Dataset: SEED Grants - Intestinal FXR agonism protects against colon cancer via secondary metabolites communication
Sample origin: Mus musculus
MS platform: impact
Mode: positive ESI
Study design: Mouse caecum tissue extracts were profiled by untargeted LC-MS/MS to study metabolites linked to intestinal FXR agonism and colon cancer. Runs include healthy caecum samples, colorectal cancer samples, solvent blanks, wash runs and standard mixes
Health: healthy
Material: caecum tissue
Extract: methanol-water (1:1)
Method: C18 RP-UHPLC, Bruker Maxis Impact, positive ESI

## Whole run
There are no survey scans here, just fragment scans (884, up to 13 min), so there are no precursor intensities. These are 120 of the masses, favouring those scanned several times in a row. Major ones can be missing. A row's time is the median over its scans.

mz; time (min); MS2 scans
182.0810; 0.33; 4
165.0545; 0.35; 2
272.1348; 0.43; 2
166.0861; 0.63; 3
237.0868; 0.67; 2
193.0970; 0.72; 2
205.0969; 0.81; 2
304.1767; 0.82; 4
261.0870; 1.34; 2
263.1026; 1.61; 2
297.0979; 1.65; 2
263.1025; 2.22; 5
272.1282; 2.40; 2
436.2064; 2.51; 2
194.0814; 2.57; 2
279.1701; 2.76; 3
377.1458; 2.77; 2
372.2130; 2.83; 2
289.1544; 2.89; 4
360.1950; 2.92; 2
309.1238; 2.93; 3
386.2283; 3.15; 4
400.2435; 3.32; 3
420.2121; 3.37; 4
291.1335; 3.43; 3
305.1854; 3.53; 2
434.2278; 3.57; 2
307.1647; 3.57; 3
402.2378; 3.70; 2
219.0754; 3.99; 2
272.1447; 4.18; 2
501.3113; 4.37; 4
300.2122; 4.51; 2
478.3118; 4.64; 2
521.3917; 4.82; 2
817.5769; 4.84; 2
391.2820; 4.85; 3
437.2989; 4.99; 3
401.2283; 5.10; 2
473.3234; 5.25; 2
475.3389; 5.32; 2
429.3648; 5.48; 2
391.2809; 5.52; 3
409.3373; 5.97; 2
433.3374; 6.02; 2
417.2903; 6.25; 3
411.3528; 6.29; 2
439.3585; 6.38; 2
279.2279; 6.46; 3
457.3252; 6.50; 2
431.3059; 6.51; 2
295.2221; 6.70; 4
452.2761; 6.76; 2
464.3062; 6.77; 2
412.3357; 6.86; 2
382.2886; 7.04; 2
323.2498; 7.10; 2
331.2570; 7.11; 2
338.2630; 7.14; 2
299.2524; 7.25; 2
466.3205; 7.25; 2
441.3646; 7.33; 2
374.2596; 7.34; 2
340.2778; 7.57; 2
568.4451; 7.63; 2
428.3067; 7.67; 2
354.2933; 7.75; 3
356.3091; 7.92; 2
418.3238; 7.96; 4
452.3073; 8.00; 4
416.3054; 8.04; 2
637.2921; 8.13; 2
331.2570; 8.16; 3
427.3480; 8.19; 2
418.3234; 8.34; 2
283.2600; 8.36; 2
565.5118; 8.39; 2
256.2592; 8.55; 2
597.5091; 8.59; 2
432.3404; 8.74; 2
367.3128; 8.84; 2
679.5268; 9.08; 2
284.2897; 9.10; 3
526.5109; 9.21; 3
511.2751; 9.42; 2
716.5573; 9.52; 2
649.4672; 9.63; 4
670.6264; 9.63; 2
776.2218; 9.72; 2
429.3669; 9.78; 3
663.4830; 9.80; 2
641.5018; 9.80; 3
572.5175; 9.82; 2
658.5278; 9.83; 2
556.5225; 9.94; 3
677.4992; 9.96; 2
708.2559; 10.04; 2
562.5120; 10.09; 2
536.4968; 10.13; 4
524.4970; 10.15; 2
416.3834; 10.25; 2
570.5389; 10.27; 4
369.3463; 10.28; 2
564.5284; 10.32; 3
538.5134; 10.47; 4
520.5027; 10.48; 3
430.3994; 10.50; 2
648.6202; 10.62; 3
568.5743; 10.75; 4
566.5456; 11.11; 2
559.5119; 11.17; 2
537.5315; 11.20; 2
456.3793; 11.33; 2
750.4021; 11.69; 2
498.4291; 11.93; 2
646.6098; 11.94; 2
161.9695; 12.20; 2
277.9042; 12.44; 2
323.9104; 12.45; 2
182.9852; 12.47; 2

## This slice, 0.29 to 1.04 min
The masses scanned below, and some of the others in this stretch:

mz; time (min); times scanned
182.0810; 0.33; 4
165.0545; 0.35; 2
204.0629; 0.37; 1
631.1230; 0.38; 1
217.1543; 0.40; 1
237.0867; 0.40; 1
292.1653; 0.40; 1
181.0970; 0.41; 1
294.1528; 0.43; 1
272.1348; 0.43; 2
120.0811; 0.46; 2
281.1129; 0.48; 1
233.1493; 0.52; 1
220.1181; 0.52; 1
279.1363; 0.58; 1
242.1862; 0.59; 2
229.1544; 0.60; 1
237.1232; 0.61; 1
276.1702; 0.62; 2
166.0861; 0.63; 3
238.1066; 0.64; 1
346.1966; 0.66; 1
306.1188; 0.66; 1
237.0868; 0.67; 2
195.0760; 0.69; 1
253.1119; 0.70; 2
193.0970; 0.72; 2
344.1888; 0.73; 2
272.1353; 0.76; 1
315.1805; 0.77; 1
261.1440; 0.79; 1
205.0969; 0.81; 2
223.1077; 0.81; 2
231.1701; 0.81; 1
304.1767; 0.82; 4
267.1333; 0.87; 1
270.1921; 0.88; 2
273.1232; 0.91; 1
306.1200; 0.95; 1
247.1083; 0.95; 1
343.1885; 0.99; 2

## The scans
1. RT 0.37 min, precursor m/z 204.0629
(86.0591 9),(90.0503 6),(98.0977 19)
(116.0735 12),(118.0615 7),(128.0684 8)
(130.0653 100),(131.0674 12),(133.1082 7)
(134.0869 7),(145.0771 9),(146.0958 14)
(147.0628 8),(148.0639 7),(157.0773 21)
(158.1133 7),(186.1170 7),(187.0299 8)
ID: C9H11NNaO3+; most likely C9H11NO3 as [M+Na]+. No structure assigned. Another ion of the same compound would help confirm this.
Peaks:
130.0653 = C9H8N+
86.0591 = C4H8NO+

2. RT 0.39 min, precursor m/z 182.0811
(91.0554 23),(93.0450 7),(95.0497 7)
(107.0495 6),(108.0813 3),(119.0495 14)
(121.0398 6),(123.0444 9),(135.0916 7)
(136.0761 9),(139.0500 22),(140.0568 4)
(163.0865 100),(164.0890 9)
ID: Appears at about the same time as scan 1, and the two masses fit one molecule, C9H11NO3, as [M+Na]+ there and [M+H]+ here. So this ion is probably C9H12NO3+.

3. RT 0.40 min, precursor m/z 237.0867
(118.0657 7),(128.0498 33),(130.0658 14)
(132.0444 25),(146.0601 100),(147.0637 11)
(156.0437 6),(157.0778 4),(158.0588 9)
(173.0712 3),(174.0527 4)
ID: C11H13N2O4+; most likely C11H12N2O4 as [M+H]+. No structure assigned.
Candidates for C11H12N2O4 [M+H]+, with the chance of each:
3-(3-hydroxy-2-oxo-2,3-dihydro-1H-indol-3-yl)-alanine, NC(CC1(O)C(=O)Nc2ccccc21)C(=O)O (0.31)
O=C(O)C1CC2c3ccccc3N(O)C2(O)N1 (0.11)
2-amino-3-(3,4-dihydroxyindol-3-yl)propanoic acid, NC(CC1(O)C=Nc2cccc(O)c21)C(=O)O (0.04)
not listed (0.54)
Peaks:
158.0588 = C10H8NO+
156.0437 = C10H6NO+
146.0601 = C9H8NO+
132.0444 = C8H6NO+
130.0658 = C9H8N+
128.0498 = C9H6N+
118.0657 = C8H8N+

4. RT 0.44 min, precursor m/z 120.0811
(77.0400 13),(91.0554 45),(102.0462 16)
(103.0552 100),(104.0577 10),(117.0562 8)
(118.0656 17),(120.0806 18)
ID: The ion is C8H10N+. This scan alone may not settle the call.

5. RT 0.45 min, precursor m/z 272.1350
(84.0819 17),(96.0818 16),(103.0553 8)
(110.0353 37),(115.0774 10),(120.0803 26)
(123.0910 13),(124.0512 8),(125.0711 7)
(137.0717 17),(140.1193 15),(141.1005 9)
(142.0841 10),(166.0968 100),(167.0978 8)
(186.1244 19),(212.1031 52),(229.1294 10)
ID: Best ion formula, uncertain: C10H18N5O4+.
Peaks:
229.1294 = C9H17N4O3+
212.1031 = C9H14N3O3+
186.1244 = C8H16N3O2+
166.0968 = C8H12N3O+
137.0717 = C7H9N2O+
125.0711 = C6H9N2O+
124.0512 = C5H6N3O+
123.0910 = C7H11N2+
120.0803 = C8H10N+
110.0353 = C4H4N3O+

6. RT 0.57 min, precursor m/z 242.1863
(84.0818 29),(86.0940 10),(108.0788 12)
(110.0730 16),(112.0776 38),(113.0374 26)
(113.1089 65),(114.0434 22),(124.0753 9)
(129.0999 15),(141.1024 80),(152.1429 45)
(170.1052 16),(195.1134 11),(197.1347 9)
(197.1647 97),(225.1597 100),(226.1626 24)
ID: C12H24N3O2+; most likely C12H23N3O2 as [M+H]+. No structure assigned. This scan alone may not settle the call.
Candidates for C12H23N3O2 [M+H]+, with the chance of each:
3-(4-aminobutyl)-6-(2-methylpropyl)piperazine-2,5-dione, CC(C)CC1NC(=O)C(CCCCN)NC1=O (0.24)
3-(4-aminobutyl)-6-[(2S)-butan-2-yl]piperazine-2,5-dione, CCC(C)C1NC(=O)C(CCCCN)NC1=O (in silico) (0.07)
not listed (0.69)
Peaks:
225.1597 = C12H21N2O2+
197.1647 = C11H21N2O+
152.1429 = C10H18N+
141.1024 = C7H13N2O+
124.0753 = C7H10NO+

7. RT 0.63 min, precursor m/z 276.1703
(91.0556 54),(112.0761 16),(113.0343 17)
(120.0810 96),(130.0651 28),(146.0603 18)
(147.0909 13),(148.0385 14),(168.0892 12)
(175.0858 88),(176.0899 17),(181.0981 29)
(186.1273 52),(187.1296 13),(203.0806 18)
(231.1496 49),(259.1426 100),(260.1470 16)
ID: The ion is C15H22N3O2+.
Candidates for C15H21N3O2 [M+H]+, with the chance of each:
3-(4-aminobutyl)-6-benzylpiperazine-2,5-dione, NCCCCC1NC(=O)C(Cc2ccccc2)NC1=O (0.41)
not listed (0.59)
Peaks:
259.1426 = C15H19N2O2+
231.1496 = C14H19N2O+
203.0806 = C11H11N2O2+
186.1273 = C13H16N+
175.0858 = C10H11N2O+
168.0892 = C8H12N2O2+•
148.0385 = C8H6NO2+
147.0909 = C9H11N2+
146.0603 = C9H8NO+
130.0651 = C9H8N+
120.0810 = C8H10N+
113.0343 = C4H5N2O2+
112.0761 = C6H10NO+

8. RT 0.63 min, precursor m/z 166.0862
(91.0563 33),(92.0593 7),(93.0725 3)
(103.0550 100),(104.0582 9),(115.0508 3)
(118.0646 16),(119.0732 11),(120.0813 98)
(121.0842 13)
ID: Likely Phenylalanine, NC(Cc1ccccc1)C(=O)O (C9H11NO2, [M+H]+). Class: Carboxylic acids and derivatives. This scan alone may not settle the call.
Candidates for C9H11NO2 [M+H]+, with the chance of each:
Phenylalanine, NC(Cc1ccccc1)C(=O)O (0.89)
not listed (0.11)
Peaks:
120.0813 = C8H10N+ phenylalanine immonium
119.0732 = C8H9N+•
118.0646 = C8H8N+
103.0550 = C8H7+

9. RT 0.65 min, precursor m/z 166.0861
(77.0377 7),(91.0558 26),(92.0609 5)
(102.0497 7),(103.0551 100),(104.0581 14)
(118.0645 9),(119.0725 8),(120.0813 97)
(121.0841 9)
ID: The ion is C9H12NO2+. This scan alone may not settle the call.

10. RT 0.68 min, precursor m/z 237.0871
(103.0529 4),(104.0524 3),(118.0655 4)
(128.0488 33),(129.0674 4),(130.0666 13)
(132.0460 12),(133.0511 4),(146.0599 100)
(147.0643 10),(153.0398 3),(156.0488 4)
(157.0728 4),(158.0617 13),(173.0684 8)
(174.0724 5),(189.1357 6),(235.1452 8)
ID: Best ion formula, uncertain: C11H13N2O4+. This scan alone may not settle the call.
Peaks:
146.0599 = C9H8NO+
128.0488 = C9H6N+

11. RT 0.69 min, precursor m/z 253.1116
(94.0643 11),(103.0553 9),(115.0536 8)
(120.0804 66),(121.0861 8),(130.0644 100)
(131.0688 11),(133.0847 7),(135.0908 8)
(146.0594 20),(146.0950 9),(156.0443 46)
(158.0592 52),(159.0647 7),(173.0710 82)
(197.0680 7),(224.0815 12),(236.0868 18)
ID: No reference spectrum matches. Tentative formulas, best first: C11H17N4OS+ 0.86. Top candidate: [M+H]+ of C11H16N4OS. If C11H17N4OS+: fragment formulas: 173.0710 C10H9N2O+, 158.0592 C10H8NO+, 146.0594 C9H8NO+, 135.0908 C8H11N2+, 130.0644 C9H8N+, 120.0804 C8H10N+, 115.0536 C9H7+, 94.0643 C6H8N+.

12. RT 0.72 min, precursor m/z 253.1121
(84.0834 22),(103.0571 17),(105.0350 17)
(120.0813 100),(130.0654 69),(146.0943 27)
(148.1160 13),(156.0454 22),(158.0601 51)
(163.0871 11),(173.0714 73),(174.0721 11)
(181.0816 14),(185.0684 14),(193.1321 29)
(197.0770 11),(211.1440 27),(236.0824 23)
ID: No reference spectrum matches. Tentative formulas, best first: C11H17N4OS+ 0.47. Low-mass fragments fit 130.0654 C9H8N+, 120.0813 C8H10N+. Commonly read as 130.0654 (indole methylene), 120.0813 (phenylalanine immonium), though other structures fit.

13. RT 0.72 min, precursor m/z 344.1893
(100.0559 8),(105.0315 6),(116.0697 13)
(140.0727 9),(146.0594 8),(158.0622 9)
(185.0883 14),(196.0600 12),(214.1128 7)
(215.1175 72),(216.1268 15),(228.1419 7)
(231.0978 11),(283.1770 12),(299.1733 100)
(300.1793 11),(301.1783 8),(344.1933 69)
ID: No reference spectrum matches. Formula: undetermined. Low-mass fragments fit 116.0697 C5H10NO2+.

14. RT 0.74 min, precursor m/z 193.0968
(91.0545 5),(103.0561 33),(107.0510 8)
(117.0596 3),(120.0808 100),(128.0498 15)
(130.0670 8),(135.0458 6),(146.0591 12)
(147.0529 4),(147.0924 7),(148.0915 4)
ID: The ion is C10H13N2O2+. This scan alone may not settle the call.
Peaks:
147.0924 = C9H11N2+
146.0591 = C9H8NO+
128.0498 = C9H6N+
120.0808 = C8H10N+
91.0545 = C7H7+

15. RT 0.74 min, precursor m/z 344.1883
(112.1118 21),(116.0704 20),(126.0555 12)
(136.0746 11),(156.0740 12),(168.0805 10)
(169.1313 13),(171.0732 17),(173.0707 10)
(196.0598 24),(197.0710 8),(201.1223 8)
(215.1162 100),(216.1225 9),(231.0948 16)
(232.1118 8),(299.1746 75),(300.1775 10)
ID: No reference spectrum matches. Formula: undetermined. Low-mass fragments fit 126.0555 C6H8NO2+, 116.0704 C5H10NO2+, 112.1118 C7H14N+.

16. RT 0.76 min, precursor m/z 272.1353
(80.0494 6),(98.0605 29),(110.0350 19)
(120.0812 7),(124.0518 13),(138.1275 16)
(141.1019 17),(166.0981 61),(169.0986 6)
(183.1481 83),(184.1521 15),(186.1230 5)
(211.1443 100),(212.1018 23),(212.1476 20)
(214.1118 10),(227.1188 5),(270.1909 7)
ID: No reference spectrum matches. Formula: undetermined. Low-mass fragments fit 138.1275 C9H16N+, 80.0494 C5H6N+.

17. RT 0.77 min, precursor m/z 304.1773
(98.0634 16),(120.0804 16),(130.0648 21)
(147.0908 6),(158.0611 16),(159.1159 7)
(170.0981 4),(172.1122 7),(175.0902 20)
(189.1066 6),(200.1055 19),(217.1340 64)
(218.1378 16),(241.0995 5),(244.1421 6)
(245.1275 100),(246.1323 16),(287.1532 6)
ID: Likely N=C(N)NCCCC1NC(=O)C(Cc2ccccc2)NC1=O or a close isomer (C15H21N5O2, [M+H]+).
Peaks:
245.1275 = C14H17N2O2+
217.1340 = C13H17N2O+
200.1055 = C11H12N4+•
172.1122 = C12H14N+
159.1159 = C12H15+
147.0908 = C9H11N2+
130.0648 = C9H8N+
120.0804 = C8H10N+

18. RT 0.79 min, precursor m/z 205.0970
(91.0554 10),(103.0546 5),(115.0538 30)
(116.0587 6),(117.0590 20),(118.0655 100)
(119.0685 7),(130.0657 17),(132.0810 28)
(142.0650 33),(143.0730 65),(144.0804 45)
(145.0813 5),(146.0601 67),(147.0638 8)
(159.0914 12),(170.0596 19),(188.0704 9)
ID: [M+H]+ of Tryptophan (C11H12N2O2); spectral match. NC(Cc1c[nH]c2ccccc12)C(=O)O.
Peaks:
188.0704 = C11H10NO2+
170.0596 = C11H8NO+
159.0914 = C10H11N2+ tryptophan immonium
146.0601 = C9H8NO+
144.0804 = C10H10N+
143.0730 = C10H9N+•
142.0650 = C10H8N+
132.0810 = C9H10N+ from *Cc1c[nH]c2ccccc12
130.0657 = C9H8N+ indolylmethyl (quinolinium)
118.0655 = C8H8N+ from *c1c[nH]c2ccccc12
115.0538 = C9H7+

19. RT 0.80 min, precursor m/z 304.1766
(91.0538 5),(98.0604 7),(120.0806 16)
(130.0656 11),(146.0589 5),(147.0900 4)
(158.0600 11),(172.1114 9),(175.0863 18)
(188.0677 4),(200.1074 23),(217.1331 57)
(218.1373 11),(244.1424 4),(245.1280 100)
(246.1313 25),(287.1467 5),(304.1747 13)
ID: Likely N=C(N)NCCCC1NC(=O)C(Cc2ccccc2)NC1=O or a close isomer (C15H21N5O2, [M+H]+). Class: Carboxylic acids and derivatives.
Peaks:
304.1747 = C15H22N5O2+ precursor
245.1280 = C14H17N2O2+
217.1331 = C13H17N2O+
200.1074 = C13H14NO+
175.0863 = C10H11N2O+
172.1114 = C12H14N+
158.0600 = C10H8NO+
130.0656 = C9H8N+
120.0806 = C8H10N+
98.0604 = C5H8NO+
91.0538 = C7H7+

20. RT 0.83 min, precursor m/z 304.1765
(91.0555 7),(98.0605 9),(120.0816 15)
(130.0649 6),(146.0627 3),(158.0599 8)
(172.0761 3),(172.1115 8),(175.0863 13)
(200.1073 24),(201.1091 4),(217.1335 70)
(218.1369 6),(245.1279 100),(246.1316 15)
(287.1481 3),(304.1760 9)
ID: Likely N=C(N)NCCCC1NC(=O)C(Cc2ccccc2)NC1=O or a close isomer (C15H21N5O2, [M+H]+). Class: Carboxylic acids and derivatives.
Peaks:
304.1760 = C15H22N5O2+ precursor
245.1279 = C14H17N2O2+
217.1335 = C13H17N2O+
200.1073 = C13H14NO+
175.0863 = C10H11N2O+
172.1115 = C12H14N+
158.0599 = C10H8NO+
130.0649 = C9H8N+
98.0605 = C5H8NO+

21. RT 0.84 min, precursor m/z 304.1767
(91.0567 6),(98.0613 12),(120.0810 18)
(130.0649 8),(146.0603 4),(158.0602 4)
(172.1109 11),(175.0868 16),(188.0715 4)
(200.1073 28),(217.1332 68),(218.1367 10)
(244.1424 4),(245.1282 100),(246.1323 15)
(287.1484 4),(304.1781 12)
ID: Likely N=C(N)NCCCC1NC(=O)C(Cc2ccccc2)NC1=O or a close isomer (C15H21N5O2, [M+H]+). Class: Carboxylic acids and derivatives.
Peaks:
304.1781 = C15H22N5O2+ precursor
287.1484 = C15H19N4O2+
245.1282 = C14H17N2O2+
217.1332 = C13H17N2O+
200.1073 = C13H14NO+
175.0868 = C10H11N2O+
172.1109 = C12H14N+
146.0603 = C9H8NO+
130.0649 = C9H8N+
120.0810 = C8H10N+

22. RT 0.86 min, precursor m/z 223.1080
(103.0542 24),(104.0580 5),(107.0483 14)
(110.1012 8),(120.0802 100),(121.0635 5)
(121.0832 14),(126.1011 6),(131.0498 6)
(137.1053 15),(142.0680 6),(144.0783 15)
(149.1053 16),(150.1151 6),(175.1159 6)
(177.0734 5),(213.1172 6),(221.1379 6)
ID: Best ion formula, uncertain: C11H15N2O3+. Class: Carboxylic acids and derivatives.
Peaks:
131.0498 = C9H7O+
120.0802 = C8H10N+
107.0483 = C7H7O+
103.0542 = C8H7+

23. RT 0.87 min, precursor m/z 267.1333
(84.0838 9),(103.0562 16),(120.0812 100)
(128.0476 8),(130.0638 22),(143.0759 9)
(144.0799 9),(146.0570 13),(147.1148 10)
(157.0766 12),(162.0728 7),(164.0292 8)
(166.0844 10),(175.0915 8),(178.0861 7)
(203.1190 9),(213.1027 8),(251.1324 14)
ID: Best ion formula, uncertain: C13H19N2O4+. Class: Carboxylic acids and derivatives.
Peaks:
213.1027 = C13H13N2O+
178.0861 = C10H12NO2+
157.0766 = C10H9N2+
144.0799 = C10H10N+
120.0812 = C8H10N+

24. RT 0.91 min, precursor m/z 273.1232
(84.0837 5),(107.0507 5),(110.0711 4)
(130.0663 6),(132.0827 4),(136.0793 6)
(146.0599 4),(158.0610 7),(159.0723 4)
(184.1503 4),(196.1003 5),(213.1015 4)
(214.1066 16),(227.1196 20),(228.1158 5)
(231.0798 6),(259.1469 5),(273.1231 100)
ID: Best ion formula, uncertain: C15H17N2O3+. Possibly formed in the source.

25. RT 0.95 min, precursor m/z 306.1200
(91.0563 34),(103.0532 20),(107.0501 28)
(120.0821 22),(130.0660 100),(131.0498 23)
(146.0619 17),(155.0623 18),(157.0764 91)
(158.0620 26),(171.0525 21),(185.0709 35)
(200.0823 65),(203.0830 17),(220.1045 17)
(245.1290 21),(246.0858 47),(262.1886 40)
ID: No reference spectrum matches. Formula: undetermined. Low-mass fragments fit 103.0532 C8H7+.

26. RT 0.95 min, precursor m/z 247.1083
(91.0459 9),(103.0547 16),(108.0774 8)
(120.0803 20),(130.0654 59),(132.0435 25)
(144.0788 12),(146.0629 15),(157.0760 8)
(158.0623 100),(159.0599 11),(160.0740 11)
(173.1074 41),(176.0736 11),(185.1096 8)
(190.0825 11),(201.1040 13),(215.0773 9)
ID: C13H15N2O3+; most likely C13H14N2O3 as [M+H]+. No structure assigned.
Candidates for C13H14N2O3 [M+H]+, with the chance of each:
2-[(1-methylindole-6-carbonyl)amino]propanoic acid, CC(NC(=O)c1ccc2ccn(C)c2c1)C(=O)O (0.15)
NC1CCc2cccc3c2N(C1=O)C(C(=O)O)C3 (0.04)
2-[(1-methylindole-5-carbonyl)amino]propanoic acid, CC(NC(=O)c1ccc2c(ccn2C)c1)C(=O)O (0.04)
not listed (0.77)
Peaks:
173.1074 = C11H13N2+
157.0760 = C10H9N2+
132.0435 = C8H6NO+
130.0654 = C9H8N+
120.0803 = C8H10N+
103.0547 = C8H7+

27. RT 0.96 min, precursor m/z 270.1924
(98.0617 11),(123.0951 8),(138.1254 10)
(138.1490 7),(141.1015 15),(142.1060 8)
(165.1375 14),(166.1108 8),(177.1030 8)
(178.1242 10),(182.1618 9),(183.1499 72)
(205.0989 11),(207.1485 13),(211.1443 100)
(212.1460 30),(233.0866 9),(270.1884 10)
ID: Tentatively cyclo(L-Leu-Arg), CC(C)CC1NC(=O)C(CCCNC(=N)N)NC1=O or a related isomer (C12H23N5O2, [M+H]+).

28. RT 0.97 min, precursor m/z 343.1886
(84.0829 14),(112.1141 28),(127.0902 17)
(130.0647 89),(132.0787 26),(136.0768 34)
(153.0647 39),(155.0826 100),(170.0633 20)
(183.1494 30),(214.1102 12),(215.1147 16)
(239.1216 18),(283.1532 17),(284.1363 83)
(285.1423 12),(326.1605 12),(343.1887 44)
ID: Best ion formula, uncertain: C17H23N6O2+. This scan alone may not settle the call.

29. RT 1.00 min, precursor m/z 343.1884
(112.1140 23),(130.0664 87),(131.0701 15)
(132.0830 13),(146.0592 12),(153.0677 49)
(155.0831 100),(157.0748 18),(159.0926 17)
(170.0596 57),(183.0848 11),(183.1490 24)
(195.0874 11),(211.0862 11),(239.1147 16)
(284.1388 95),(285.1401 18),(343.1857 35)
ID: Best ion formula, uncertain: C17H23N6O2+. This scan alone may not settle the call.

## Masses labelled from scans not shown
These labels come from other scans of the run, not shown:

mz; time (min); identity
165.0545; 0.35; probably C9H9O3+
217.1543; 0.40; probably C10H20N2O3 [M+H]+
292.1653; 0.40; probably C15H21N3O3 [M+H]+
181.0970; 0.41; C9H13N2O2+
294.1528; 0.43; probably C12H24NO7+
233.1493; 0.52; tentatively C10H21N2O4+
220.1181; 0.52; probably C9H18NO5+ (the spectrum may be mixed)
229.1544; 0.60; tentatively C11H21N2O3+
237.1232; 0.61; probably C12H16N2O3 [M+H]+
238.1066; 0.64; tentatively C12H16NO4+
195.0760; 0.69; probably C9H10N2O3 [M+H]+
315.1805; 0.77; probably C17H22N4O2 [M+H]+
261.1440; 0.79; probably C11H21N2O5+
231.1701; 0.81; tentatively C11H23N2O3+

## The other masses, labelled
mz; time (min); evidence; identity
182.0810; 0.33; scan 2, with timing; probably [M+H]+ of the molecule that gives 204.0629 (C9H11NO3)
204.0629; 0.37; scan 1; probably C9H11NO3 [M+Na]+
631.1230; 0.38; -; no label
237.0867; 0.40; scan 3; probably C11H12N2O4 [M+H]+
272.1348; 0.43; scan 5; tentatively C10H18N5O4+
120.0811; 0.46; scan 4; probably C8H10N+
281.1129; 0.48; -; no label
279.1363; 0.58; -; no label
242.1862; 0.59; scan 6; probably C12H23N3O2 [M+H]+
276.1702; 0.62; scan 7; C15H22N3O2+
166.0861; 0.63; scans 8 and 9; likely Phenylalanine, C9H11NO2 [M+H]+
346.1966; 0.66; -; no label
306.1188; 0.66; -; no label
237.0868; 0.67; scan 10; tentatively C11H13N2O4+
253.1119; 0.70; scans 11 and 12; no label
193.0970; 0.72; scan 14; probably C10H13N2O2+
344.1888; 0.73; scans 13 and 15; no label
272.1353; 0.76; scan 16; no label
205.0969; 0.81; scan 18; putatively Tryptophan, C11H12N2O2 [M+H]+
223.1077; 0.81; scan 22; tentatively C11H15N2O3+
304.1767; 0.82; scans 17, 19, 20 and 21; likely N=C(N)NCCCC1NC(=O)C(Cc2ccccc2)NC1=O or an isomer, C15H21N5O2 [M+H]+
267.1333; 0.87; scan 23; tentatively C13H19N2O4+
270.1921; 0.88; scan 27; tentatively cyclo(L-Leu-Arg) or an isomer, C12H23N5O2 [M+H]+
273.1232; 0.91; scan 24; tentatively C15H17N2O3+
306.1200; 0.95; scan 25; no label
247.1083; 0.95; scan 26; probably C13H14N2O3 [M+H]+
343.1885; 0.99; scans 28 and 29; tentatively C17H23N6O2+

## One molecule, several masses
- At 0.37 min, 2 masses probably come from one molecule, C9H11NO3: 204.0629 [M+Na]+ and 182.0810 [M+H]+.